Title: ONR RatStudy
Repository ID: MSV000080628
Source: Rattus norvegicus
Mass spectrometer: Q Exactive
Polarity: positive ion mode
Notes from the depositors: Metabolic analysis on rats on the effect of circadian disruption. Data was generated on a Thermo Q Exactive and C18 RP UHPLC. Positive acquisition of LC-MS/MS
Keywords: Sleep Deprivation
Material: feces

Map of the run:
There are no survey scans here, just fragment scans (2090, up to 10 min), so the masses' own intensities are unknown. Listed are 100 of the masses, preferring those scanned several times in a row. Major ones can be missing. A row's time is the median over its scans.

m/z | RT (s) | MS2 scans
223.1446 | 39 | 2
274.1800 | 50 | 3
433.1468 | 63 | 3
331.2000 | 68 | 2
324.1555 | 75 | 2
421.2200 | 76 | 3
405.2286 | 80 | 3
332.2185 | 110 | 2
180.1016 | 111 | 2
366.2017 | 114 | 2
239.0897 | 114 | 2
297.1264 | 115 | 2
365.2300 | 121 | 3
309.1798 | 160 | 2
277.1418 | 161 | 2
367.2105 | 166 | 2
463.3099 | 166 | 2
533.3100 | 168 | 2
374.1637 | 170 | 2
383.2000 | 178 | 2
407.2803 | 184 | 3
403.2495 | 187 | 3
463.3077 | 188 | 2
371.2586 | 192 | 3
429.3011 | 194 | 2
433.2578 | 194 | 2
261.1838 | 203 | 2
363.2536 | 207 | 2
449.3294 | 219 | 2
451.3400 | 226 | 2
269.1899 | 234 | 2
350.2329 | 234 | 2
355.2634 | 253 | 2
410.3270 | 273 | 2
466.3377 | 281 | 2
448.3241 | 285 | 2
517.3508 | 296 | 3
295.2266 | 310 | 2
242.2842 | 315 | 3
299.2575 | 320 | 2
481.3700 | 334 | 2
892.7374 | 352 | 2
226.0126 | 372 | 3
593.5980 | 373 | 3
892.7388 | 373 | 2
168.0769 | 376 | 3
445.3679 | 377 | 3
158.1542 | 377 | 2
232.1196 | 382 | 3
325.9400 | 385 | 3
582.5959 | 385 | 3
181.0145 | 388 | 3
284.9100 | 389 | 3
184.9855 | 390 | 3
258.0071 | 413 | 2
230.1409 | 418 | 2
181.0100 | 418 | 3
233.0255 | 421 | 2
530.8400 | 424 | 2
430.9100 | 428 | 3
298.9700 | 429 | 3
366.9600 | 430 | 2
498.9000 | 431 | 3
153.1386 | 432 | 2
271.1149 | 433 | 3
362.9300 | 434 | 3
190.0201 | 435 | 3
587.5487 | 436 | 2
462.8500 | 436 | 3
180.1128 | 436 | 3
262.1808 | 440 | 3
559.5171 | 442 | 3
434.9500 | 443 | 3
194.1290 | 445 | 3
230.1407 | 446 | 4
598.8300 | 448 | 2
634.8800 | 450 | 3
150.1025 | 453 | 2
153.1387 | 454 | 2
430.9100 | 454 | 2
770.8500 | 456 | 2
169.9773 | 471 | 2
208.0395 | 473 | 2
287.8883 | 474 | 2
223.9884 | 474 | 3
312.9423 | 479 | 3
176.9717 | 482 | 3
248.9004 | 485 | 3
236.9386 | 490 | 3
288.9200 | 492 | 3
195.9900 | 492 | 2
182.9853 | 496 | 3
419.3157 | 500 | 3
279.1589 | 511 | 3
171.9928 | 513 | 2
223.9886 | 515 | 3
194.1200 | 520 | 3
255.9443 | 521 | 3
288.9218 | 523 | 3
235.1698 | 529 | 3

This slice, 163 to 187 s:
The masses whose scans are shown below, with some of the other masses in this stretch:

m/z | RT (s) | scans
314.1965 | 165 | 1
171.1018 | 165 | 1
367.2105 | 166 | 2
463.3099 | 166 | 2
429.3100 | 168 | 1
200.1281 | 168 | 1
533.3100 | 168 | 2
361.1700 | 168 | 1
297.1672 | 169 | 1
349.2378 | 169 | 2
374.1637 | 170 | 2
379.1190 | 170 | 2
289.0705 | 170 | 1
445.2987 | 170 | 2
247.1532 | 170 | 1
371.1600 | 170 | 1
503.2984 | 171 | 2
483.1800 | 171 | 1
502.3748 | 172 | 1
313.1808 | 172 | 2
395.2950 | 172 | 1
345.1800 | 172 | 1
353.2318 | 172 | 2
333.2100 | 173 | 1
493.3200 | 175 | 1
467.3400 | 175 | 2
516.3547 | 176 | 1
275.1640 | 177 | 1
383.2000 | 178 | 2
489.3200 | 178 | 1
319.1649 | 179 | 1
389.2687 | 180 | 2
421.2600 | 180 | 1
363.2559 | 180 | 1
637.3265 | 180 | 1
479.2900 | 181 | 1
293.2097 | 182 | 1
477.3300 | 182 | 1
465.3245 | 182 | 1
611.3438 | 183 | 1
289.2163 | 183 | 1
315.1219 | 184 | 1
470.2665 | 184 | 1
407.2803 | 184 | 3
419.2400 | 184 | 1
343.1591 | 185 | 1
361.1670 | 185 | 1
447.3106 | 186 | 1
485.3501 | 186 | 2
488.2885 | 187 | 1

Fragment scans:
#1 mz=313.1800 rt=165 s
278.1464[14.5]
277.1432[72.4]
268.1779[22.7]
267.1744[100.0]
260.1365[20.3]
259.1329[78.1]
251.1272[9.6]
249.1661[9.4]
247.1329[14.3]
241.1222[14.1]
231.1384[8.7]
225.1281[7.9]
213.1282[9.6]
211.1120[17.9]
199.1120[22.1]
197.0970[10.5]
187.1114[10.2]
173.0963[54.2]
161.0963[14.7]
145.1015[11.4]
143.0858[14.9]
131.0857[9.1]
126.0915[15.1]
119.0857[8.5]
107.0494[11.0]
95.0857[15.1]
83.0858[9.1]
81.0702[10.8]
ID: Best ion formula, uncertain: C20H25O3+. Estimated probability 0.70.
Assigned peaks:
  m/z 267.1744 C19H23O+ loss of CH2O2
  m/z 259.1329 C16H19O3+ loss of C4H6
  m/z 247.1329 C15H19O3+ loss of C5H6
  m/z 241.1222 C16H17O2+ loss of C4H8O
  m/z 231.1384 C15H19O2+ loss of C5H6O
  m/z 225.1281 C16H17O+ loss of C4H8O2
  m/z 213.1282 C15H17O+
  m/z 211.1120 C15H15O+
  m/z 199.1120 C14H15O+
  m/z 197.0970 C14H13O+
  m/z 187.1114 C13H15O+
  m/z 173.0963 C12H13O+
  m/z 161.0963 C11H13O+
  m/z 145.1015 C11H13+
  m/z 143.0858 C11H11+
  m/z 131.0857 C10H11+
  m/z 119.0857 C9H11+
  m/z 107.0494 C7H7O+
  m/z 95.0857 C7H11+
  m/z 83.0858 C6H11+
  m/z 81.0702 C6H9+

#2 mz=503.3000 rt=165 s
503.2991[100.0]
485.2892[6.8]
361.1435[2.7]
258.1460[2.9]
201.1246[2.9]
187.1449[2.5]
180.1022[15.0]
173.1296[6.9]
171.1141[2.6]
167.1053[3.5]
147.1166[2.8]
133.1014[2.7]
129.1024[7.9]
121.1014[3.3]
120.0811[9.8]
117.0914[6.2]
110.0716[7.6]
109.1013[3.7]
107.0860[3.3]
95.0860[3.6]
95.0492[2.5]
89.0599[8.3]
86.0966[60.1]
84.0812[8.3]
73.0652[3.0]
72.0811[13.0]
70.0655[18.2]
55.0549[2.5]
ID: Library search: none. No confident formula. Mass differences fit H2O to 485.2892. By mass alone: 120.0811 C8H10N+, 109.1013 C8H13+, 107.0860 C8H11+, 95.0860 C7H11+, 89.0599 C4H9O2+, 86.0966 C5H12N+, 84.0812 C5H10N+, 72.0811 C4H10N+, 70.0655 C4H8N+. Commonly read as 120.0811 (phenylalanine immonium), 86.0966 (leucine or isoleucine immonium), 70.0655 (proline immonium), though other structures fit.

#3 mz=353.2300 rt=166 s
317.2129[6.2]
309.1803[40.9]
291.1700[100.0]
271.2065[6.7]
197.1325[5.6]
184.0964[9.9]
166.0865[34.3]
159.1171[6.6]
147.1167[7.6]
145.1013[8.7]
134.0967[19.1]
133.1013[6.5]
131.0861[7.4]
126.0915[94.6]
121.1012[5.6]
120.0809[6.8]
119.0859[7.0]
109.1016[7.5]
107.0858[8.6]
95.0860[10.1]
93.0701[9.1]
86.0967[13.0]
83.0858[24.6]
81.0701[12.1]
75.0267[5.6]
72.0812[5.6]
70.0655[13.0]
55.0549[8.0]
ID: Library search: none. No confident formula. By mass alone: 159.1171 C12H15+, 147.1167 C11H15+, 145.1013 C11H13+, 134.0967 C9H12N+, 133.1013 C10H13+, 131.0861 C10H11+, 120.0809 C8H10N+, 119.0859 C9H11+, 109.1016 C8H13+, 107.0858 C8H11+, 95.0860 C7H11+, 93.0701 C7H9+, 86.0967 C5H12N+, 83.0858 C6H11+, 81.0701 C6H9+, 72.0812 C4H10N+, 70.0655 C4H8N+, 55.0549 C4H7+.

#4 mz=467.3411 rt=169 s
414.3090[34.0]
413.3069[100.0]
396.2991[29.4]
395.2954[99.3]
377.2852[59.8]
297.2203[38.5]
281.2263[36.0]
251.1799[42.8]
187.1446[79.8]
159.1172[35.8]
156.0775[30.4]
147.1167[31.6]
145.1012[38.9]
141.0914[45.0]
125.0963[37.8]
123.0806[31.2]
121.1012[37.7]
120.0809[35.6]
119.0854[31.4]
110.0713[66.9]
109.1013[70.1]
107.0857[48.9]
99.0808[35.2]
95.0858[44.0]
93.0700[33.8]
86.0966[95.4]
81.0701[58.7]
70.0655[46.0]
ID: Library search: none. No confident formula. By mass alone: 159.1172 C12H15+, 147.1167 C11H15+, 145.1012 C11H13+, 120.0809 C8H10N+, 119.0854 C9H11+, 109.1013 C8H13+, 107.0857 C8H11+, 95.0858 C7H11+, 93.0700 C7H9+, 86.0966 C5H12N+, 81.0701 C6H9+, 70.0655 C4H8N+. Commonly read as 120.0809 (phenylalanine immonium), 86.0966 (leucine or isoleucine immonium), 70.0655 (proline immonium), though other structures fit.

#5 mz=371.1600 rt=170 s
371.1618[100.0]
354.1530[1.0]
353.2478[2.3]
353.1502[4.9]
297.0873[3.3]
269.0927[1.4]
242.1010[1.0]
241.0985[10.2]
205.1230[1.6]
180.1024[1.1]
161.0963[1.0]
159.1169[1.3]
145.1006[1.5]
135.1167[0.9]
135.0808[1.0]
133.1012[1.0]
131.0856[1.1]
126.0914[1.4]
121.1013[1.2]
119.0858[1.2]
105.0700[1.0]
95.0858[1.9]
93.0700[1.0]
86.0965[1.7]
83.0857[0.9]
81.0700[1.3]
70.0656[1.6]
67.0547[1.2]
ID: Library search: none. Tentative formulas, best first: C20H23N2O5+, score 0.83. Top candidate: [M+H]+ of C20H22N2O5. Under C20H23N2O5+: assigned ions: 353.1502 C20H21N2O4+, 297.0873 C16H13N2O4+, 269.0927 C15H13N2O3+, 241.0985 C14H13N2O2+, 205.1230 C13H17O2+, 180.1024 C10H14NO2+, 161.0963 C11H13O+, 159.1169 C12H15+, 145.1006 C11H13+, 135.1167 C10H15+, 135.0808 C9H11O+, 133.1012 C10H13+, 131.0856 C10H11+, 126.0914 C7H12NO+, 119.0858 C9H11+, 105.0700 C8H9+, 95.0858 C7H11+, 93.0700 C7H9+, 86.0965 C5H12N+, 83.0857 C6H11+, 81.0700 C6H9+, 70.0656 C4H8N+, 67.0547 C5H7+. Mass differences fit H2O to 353.1502.

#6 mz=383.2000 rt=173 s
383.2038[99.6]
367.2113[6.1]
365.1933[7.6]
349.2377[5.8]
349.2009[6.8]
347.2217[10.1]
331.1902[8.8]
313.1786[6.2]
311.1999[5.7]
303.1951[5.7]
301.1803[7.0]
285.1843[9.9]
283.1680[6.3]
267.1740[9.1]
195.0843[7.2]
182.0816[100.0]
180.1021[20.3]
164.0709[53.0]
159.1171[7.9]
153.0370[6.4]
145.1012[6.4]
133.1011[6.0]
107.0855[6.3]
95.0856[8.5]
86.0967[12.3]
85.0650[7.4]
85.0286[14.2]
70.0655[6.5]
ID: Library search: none. Tentative formulas, best first: C19H31N2O4S+, score 0.35. By mass alone: 159.1171 C12H15+, 145.1012 C11H13+, 133.1011 C10H13+, 107.0855 C8H11+, 95.0856 C7H11+, 86.0967 C5H12N+, 85.0286 C4H5O2+, 70.0655 C4H8N+.

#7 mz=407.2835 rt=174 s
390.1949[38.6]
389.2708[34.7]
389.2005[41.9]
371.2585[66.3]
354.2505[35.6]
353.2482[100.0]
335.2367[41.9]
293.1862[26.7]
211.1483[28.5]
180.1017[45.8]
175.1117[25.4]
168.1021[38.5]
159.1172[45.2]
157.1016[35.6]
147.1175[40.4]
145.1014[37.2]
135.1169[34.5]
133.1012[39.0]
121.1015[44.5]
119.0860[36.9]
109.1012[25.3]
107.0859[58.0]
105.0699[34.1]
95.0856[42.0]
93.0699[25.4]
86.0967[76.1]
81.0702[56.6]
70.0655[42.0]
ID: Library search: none. No confident formula. By mass alone: 159.1172 C12H15+, 157.1016 C12H13+, 147.1175 C11H15+, 145.1014 C11H13+, 135.1169 C10H15+, 133.1012 C10H13+, 119.0860 C9H11+, 109.1012 C8H13+, 107.0859 C8H11+, 105.0699 C8H9+, 95.0856 C7H11+, 93.0699 C7H9+, 86.0967 C5H12N+, 81.0702 C6H9+, 70.0655 C4H8N+. Commonly read as 86.0967 (leucine or isoleucine immonium), 70.0655 (proline immonium), though other structures fit.

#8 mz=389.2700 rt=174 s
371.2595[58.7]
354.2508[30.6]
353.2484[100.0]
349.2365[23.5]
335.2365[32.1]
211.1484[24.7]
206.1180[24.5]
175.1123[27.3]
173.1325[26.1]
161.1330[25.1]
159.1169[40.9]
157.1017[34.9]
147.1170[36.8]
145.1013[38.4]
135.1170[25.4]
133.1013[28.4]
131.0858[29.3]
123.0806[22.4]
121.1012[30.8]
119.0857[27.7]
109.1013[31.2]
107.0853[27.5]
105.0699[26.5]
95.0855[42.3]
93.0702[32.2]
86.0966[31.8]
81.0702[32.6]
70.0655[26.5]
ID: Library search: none. No confident formula. Mass differences fit H2O to 371.2595, 2 H2O to 353.2484. By mass alone: 173.1325 C13H17+, 161.1330 C12H17+, 159.1169 C12H15+, 157.1017 C12H13+, 147.1170 C11H15+, 145.1013 C11H13+, 135.1170 C10H15+, 133.1013 C10H13+, 131.0858 C10H11+, 119.0857 C9H11+, 109.1013 C8H13+, 107.0853 C8H11+, 105.0699 C8H9+, 95.0855 C7H11+, 93.0702 C7H9+, 86.0966 C5H12N+, 81.0702 C6H9+, 70.0655 C4H8N+. Commonly read as 86.0966 (leucine or isoleucine immonium), 70.0655 (proline immonium), though other structures fit.

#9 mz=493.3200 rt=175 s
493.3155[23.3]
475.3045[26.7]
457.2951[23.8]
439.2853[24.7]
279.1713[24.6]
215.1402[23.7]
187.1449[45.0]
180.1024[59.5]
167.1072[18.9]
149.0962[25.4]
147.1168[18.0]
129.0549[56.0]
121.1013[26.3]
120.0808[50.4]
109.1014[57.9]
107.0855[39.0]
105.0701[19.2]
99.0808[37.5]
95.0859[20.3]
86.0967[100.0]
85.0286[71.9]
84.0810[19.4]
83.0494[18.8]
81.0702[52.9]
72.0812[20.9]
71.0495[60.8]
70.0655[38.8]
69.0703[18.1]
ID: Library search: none. No confident formula. By mass alone: 147.1168 C11H15+, 120.0808 C8H10N+, 109.1014 C8H13+, 107.0855 C8H11+, 105.0701 C8H9+, 95.0859 C7H11+, 86.0967 C5H12N+, 85.0286 C4H5O2+, 84.0810 C5H10N+, 81.0702 C6H9+, 72.0812 C4H10N+, 70.0655 C4H8N+, 69.0703 C5H9+. Commonly read as 120.0808 (phenylalanine immonium), 86.0967 (leucine or isoleucine immonium), 84.0810 (lysine or pipecolate immonium), though other structures fit.

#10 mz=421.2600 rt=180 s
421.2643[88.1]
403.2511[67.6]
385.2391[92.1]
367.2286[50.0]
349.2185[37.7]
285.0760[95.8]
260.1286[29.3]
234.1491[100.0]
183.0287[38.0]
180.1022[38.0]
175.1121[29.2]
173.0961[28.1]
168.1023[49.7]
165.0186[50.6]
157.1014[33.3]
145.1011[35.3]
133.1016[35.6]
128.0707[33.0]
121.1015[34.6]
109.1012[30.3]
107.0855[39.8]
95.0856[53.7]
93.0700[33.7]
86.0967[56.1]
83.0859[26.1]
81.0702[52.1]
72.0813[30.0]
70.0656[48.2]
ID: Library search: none. No confident formula. Mass differences fit H2O to 403.2511, 2 H2O to 385.2391, 3 H2O to 367.2286. By mass alone: 157.1014 C12H13+, 145.1011 C11H13+, 133.1016 C10H13+, 109.1012 C8H13+, 107.0855 C8H11+, 95.0856 C7H11+, 93.0700 C7H9+, 86.0967 C5H12N+, 83.0859 C6H11+, 81.0702 C6H9+, 72.0813 C4H10N+, 70.0656 C4H8N+. Commonly read as 86.0967 (leucine or isoleucine immonium), 70.0656 (proline immonium), though other structures fit.

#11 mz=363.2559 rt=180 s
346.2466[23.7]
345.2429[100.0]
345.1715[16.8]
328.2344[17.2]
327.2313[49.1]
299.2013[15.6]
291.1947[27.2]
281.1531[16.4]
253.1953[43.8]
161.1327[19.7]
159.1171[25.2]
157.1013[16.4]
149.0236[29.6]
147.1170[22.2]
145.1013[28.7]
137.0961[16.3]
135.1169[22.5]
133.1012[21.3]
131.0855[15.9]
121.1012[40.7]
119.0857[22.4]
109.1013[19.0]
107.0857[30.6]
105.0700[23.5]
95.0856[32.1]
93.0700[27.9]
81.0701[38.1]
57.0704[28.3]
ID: Composition C22H35O4+; not identified further. Estimated probability 1.00. Likely class: Steroids and steroid derivatives.
Assigned peaks:
  m/z 345.2429 C22H33O3+ loss of H2O
  m/z 327.2313 C22H31O2+ loss of 2 H2O
  m/z 299.2013 C20H27O2+
  m/z 291.1947 C18H27O3+ loss of C4H8O
  m/z 253.1953 C19H25+
  m/z 161.1327 C12H17+
  m/z 159.1171 C12H15+
  m/z 157.1013 C12H13+
  m/z 149.0236 C8H5O3+
  m/z 147.1170 C11H15+
  m/z 145.1013 C11H13+
  m/z 137.0961 C9H13O+
  m/z 135.1169 C10H15+
  m/z 133.1012 C10H13+
  m/z 131.0855 C10H11+
  m/z 119.0857 C9H11+
  m/z 109.1013 C8H13+
  m/z 107.0857 C8H11+
  m/z 105.0700 C8H9+
  m/z 95.0856 C7H11+
  m/z 93.0700 C7H9+
  m/z 81.0701 C6H9+
  m/z 57.0704 C4H9+

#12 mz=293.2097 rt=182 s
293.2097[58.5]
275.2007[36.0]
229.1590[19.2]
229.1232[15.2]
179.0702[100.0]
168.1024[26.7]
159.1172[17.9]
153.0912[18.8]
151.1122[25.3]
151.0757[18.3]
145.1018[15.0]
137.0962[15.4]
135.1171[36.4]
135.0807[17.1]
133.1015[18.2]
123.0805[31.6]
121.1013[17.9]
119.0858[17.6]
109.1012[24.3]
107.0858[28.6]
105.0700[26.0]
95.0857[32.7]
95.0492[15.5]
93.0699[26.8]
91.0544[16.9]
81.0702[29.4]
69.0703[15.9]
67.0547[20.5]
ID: Best ion formula, uncertain: C18H29O3+. Estimated probability 0.71.
Assigned peaks:
  m/z 293.2097 C18H29O3+ (precursor)
  m/z 275.2007 C18H27O2+ loss of H2O
  m/z 229.1590 C16H21O+
  m/z 179.0702 C10H11O3+
  m/z 159.1172 C12H15+
  m/z 153.0912 C9H13O2+
  m/z 151.1122 C10H15O+
  m/z 151.0757 C9H11O2+
  m/z 145.1018 C11H13+
  m/z 137.0962 C9H13O+
  m/z 135.1171 C10H15+
  m/z 135.0807 C9H11O+
  m/z 133.1015 C10H13+
  m/z 123.0805 C8H11O+
  m/z 119.0858 C9H11+
  m/z 109.1012 C8H13+
  m/z 107.0858 C8H11+
  m/z 105.0700 C8H9+
  m/z 95.0857 C7H11+
  m/z 95.0492 C6H7O+
  m/z 93.0699 C7H9+
  m/z 91.0544 C7H7+
  m/z 81.0702 C6H9+
  m/z 69.0703 C5H9+
  m/z 67.0547 C5H7+

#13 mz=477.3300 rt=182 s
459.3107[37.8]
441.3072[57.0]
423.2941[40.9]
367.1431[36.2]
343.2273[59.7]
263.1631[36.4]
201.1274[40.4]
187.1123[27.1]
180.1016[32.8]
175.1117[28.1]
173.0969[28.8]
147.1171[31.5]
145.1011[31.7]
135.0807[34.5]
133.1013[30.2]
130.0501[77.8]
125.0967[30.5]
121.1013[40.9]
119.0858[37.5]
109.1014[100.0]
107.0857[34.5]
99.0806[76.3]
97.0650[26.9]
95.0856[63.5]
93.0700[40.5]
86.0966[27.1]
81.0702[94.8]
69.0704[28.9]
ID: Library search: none. No confident formula. Mass differences fit 2 H2O to 441.3072. By mass alone: 147.1171 C11H15+, 145.1011 C11H13+, 133.1013 C10H13+, 130.0501 C5H8NO3+, 125.0967 C8H13O+, 119.0858 C9H11+, 109.1014 C8H13+, 107.0857 C8H11+, 95.0856 C7H11+, 93.0700 C7H9+, 86.0966 C5H12N+, 81.0702 C6H9+, 69.0704 C5H9+. Commonly read as 86.0966 (leucine or isoleucine immonium), though other structures fit.

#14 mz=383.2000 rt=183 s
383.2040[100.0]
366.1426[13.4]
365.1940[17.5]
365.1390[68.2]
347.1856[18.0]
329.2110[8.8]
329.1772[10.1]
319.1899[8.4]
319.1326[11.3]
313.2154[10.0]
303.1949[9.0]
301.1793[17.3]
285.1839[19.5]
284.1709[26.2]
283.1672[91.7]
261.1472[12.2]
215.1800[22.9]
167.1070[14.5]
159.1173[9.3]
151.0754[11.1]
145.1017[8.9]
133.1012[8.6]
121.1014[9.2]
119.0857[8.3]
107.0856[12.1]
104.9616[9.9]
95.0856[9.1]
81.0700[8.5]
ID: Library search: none. No confident formula. By mass alone: 159.1173 C12H15+, 145.1017 C11H13+, 133.1012 C10H13+, 119.0857 C9H11+, 107.0856 C8H11+, 95.0856 C7H11+, 81.0700 C6H9+.

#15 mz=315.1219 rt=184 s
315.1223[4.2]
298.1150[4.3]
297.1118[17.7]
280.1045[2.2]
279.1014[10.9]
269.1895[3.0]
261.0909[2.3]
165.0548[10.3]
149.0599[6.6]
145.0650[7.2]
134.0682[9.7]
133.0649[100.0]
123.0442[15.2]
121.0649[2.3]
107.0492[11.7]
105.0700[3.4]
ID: Likely formula C18H18O5 ([M+H]+, ion C18H19O5+). Estimated probability 0.99. Likely class: Furanoid lignans.
Chance of each structure for C18H18O5 [M+H]+:
  5-Hydroxyenterolactone, O=C1OCC(Cc2cccc(O)c2)C1Cc1cc(O)cc(O)c1 0.26
  4'-Hydroxyenterolactone, O=C1OCC(Cc2ccc(O)c(O)c2)C1Cc1cccc(O)c1 0.10
  4-Hydroxyenterolactone, O=C1OCC(Cc2cccc(O)c2)C1Cc1ccc(O)c(O)c1 0.08
  6'-Hydroxyenterolactone, O=C1OCC(Cc2cc(O)ccc2O)C1Cc1cccc(O)c1 0.04
  6-Hydroxyenterolactone, O=C1OCC(Cc2cccc(O)c2)C1Cc1cc(O)ccc1O 0.04
  not listed 0.48
Assigned peaks:
  m/z 315.1223 C18H19O5+ (precursor)
  m/z 297.1118 C18H17O4+ loss of H2O
  m/z 279.1014 C18H15O3+ loss of 2 H2O
  m/z 165.0548 C9H9O3+
  m/z 149.0599 C9H9O2+
  m/z 145.0650 C10H9O+
  m/z 133.0649 C9H9O+
  m/z 123.0442 C7H7O2+
  m/z 107.0492 C7H7O+

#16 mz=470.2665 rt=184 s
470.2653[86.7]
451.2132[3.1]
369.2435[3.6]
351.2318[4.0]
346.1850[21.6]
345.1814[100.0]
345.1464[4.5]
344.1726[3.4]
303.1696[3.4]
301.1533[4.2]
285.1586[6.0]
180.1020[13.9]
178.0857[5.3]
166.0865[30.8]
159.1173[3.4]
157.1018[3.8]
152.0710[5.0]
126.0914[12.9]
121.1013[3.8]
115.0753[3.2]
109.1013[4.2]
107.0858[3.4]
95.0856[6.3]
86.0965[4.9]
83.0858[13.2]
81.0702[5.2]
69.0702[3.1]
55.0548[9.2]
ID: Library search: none. No confident formula. By mass alone: 95.0856 C7H11+, 83.0858 C6H11+, 81.0702 C6H9+, 55.0548 C4H7+.

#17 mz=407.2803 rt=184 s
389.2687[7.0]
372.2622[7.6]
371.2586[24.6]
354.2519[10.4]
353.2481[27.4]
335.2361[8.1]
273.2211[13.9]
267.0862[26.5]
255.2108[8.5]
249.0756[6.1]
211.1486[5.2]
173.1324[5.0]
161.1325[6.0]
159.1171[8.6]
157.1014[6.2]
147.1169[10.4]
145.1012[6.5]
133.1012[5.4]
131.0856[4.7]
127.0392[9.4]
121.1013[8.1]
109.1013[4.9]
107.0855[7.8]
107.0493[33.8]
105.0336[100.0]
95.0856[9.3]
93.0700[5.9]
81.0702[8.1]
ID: [M+H]+ of C24H38O5; a weak lead is CC(CCC(=O)O)C1CCC2C3C(=O)C(O)C4CC(O)CCC4(C)C3CCC12C or something close to it. Estimated probability 0.51. Likely class: Steroids and steroid derivatives.
Assigned peaks:
  m/z 389.2687 C24H37O4+ loss of H2O
  m/z 371.2586 C24H35O3+ loss of 2 H2O
  m/z 353.2481 C24H33O2+ loss of 3 H2O
  m/z 335.2361 C24H31O+
  m/z 273.2211 C19H29O+
  m/z 255.2108 C19H27+
  m/z 211.1486 C16H19+
  m/z 173.1324 C13H17+
  m/z 161.1325 C12H17+
  m/z 159.1171 C12H15+
  m/z 157.1014 C12H13+
  m/z 147.1169 C11H15+
  m/z 145.1012 C11H13+
  m/z 133.1012 C10H13+
  m/z 131.0856 C10H11+
  m/z 127.0392 C6H7O3+
  m/z 109.1013 C8H13+
  m/z 107.0855 C8H11+
  m/z 107.0493 C7H7O+
  m/z 105.0336 C7H5O+
  m/z 95.0856 C7H11+
  m/z 93.0700 C7H9+
  m/z 81.0702 C6H9+

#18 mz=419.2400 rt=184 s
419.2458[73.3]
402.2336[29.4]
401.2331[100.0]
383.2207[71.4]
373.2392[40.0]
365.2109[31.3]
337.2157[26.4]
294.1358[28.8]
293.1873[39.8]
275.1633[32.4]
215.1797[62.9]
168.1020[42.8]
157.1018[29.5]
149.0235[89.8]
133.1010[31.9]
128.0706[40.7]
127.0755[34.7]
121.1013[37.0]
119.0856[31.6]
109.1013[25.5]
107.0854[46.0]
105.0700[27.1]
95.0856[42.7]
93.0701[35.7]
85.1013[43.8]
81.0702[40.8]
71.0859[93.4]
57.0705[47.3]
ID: Composition C24H35O6+; not identified further. A better scan would help confirm this. Estimated probability 0.96.
Assigned peaks:
  m/z 419.2458 C24H35O6+ (precursor)
  m/z 401.2331 C24H33O5+ loss of H2O
  m/z 383.2207 C24H31O4+ loss of 2 H2O
  m/z 373.2392 C23H33O4+ loss of CH2O2
  m/z 365.2109 C24H29O3+ loss of 3 H2O
  m/z 337.2157 C23H29O2+
  m/z 275.1633 C17H23O3+
  m/z 215.1797 C16H23+
  m/z 157.1018 C12H13+
  m/z 149.0235 C8H5O3+
  m/z 133.1010 C10H13+
  m/z 127.0755 C7H11O2+
  m/z 119.0856 C9H11+
  m/z 109.1013 C8H13+
  m/z 107.0854 C8H11+
  m/z 105.0700 C8H9+
  m/z 95.0856 C7H11+
  m/z 93.0701 C7H9+
  m/z 85.1013 C6H13+
  m/z 81.0702 C6H9+
  m/z 71.0859 C5H11+
  m/z 57.0705 C4H9+

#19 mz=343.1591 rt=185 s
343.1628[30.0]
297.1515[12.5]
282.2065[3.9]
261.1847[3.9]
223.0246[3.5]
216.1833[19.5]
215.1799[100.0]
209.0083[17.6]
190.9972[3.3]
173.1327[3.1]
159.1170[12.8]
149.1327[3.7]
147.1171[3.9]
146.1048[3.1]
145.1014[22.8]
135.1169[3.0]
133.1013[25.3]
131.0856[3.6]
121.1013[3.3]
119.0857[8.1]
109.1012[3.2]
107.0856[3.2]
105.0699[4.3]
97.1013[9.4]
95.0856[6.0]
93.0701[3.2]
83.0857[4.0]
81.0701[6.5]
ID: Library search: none. No confident formula. By mass alone: 159.1170 C12H15+, 145.1014 C11H13+, 133.1013 C10H13+, 119.0857 C9H11+, 97.1013 C7H13+, 95.0856 C7H11+, 81.0701 C6H9+.

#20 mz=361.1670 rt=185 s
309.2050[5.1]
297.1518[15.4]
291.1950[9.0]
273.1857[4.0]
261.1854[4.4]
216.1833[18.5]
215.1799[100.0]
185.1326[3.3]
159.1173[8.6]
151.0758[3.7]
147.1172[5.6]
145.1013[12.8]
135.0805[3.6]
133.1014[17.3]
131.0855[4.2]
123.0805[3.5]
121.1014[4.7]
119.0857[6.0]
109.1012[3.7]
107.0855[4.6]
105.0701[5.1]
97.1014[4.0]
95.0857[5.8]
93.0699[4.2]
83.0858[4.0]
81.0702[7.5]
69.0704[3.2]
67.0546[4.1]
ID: Best ion formula, uncertain: C20H25O6+. Estimated probability 0.74.
Assigned peaks:
  m/z 261.1854 C17H25O2+ loss of C3O4
  m/z 215.1799 C16H23+
  m/z 159.1173 C12H15+
  m/z 147.1172 C11H15+
  m/z 145.1013 C11H13+
  m/z 133.1014 C10H13+
  m/z 131.0855 C10H11+
  m/z 119.0857 C9H11+
  m/z 107.0855 C8H11+
  m/z 105.0701 C8H9+
  m/z 97.1014 C7H13+
  m/z 95.0857 C7H11+
  m/z 93.0699 C7H9+
  m/z 81.0702 C6H9+
  m/z 67.0546 C5H7+

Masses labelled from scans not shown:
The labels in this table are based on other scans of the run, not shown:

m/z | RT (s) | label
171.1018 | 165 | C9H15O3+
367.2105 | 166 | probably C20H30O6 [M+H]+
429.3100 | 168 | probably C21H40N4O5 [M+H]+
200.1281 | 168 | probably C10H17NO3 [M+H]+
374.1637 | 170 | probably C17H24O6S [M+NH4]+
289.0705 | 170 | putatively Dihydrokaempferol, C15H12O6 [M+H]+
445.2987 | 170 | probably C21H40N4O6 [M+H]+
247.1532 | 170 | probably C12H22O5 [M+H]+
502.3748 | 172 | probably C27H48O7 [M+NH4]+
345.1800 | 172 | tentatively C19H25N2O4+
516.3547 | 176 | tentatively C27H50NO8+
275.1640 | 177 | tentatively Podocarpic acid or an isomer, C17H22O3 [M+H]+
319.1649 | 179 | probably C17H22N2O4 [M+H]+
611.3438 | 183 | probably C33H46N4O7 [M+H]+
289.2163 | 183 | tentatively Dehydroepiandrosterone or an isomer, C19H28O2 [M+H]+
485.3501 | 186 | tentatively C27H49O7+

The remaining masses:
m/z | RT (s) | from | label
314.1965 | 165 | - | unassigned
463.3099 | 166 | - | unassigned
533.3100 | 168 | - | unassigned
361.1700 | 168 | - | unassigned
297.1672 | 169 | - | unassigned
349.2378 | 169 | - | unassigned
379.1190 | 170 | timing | probably [M+Na]+ of the molecule that gives 374.1637 (C17H24O6S)
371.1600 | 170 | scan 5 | unassigned
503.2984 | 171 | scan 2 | unassigned
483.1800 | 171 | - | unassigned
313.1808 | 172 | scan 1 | tentatively C20H25O3+
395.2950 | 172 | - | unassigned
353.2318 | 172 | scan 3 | unassigned
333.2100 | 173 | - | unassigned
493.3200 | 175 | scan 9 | unassigned
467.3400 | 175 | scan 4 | unassigned
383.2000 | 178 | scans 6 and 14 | unassigned
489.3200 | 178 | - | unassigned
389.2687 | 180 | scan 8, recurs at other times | unassigned (perhaps background, or a peak's tail)
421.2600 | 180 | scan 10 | unassigned
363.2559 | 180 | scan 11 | C22H35O4+
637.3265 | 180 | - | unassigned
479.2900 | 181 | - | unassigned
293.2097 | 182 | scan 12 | tentatively C18H29O3+
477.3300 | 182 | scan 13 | unassigned
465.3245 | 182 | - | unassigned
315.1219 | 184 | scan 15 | probably C18H18O5 [M+H]+
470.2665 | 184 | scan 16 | unassigned
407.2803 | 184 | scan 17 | tentatively CC(CCC(=O)O)C1CCC2C3C(=O)C(O)C4CC(O)CCC4(C)C3CCC12C or an isomer, C24H38O5 [M+H]+
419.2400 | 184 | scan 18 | probably C24H35O6+
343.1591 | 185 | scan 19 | unassigned
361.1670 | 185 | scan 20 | tentatively C20H25O6+
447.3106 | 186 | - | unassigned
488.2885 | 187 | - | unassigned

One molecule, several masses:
- At 170 s, 2 masses probably come from one molecule, C17H24O6S: 374.1637 [M+NH4]+ and 379.1190 [M+Na]+.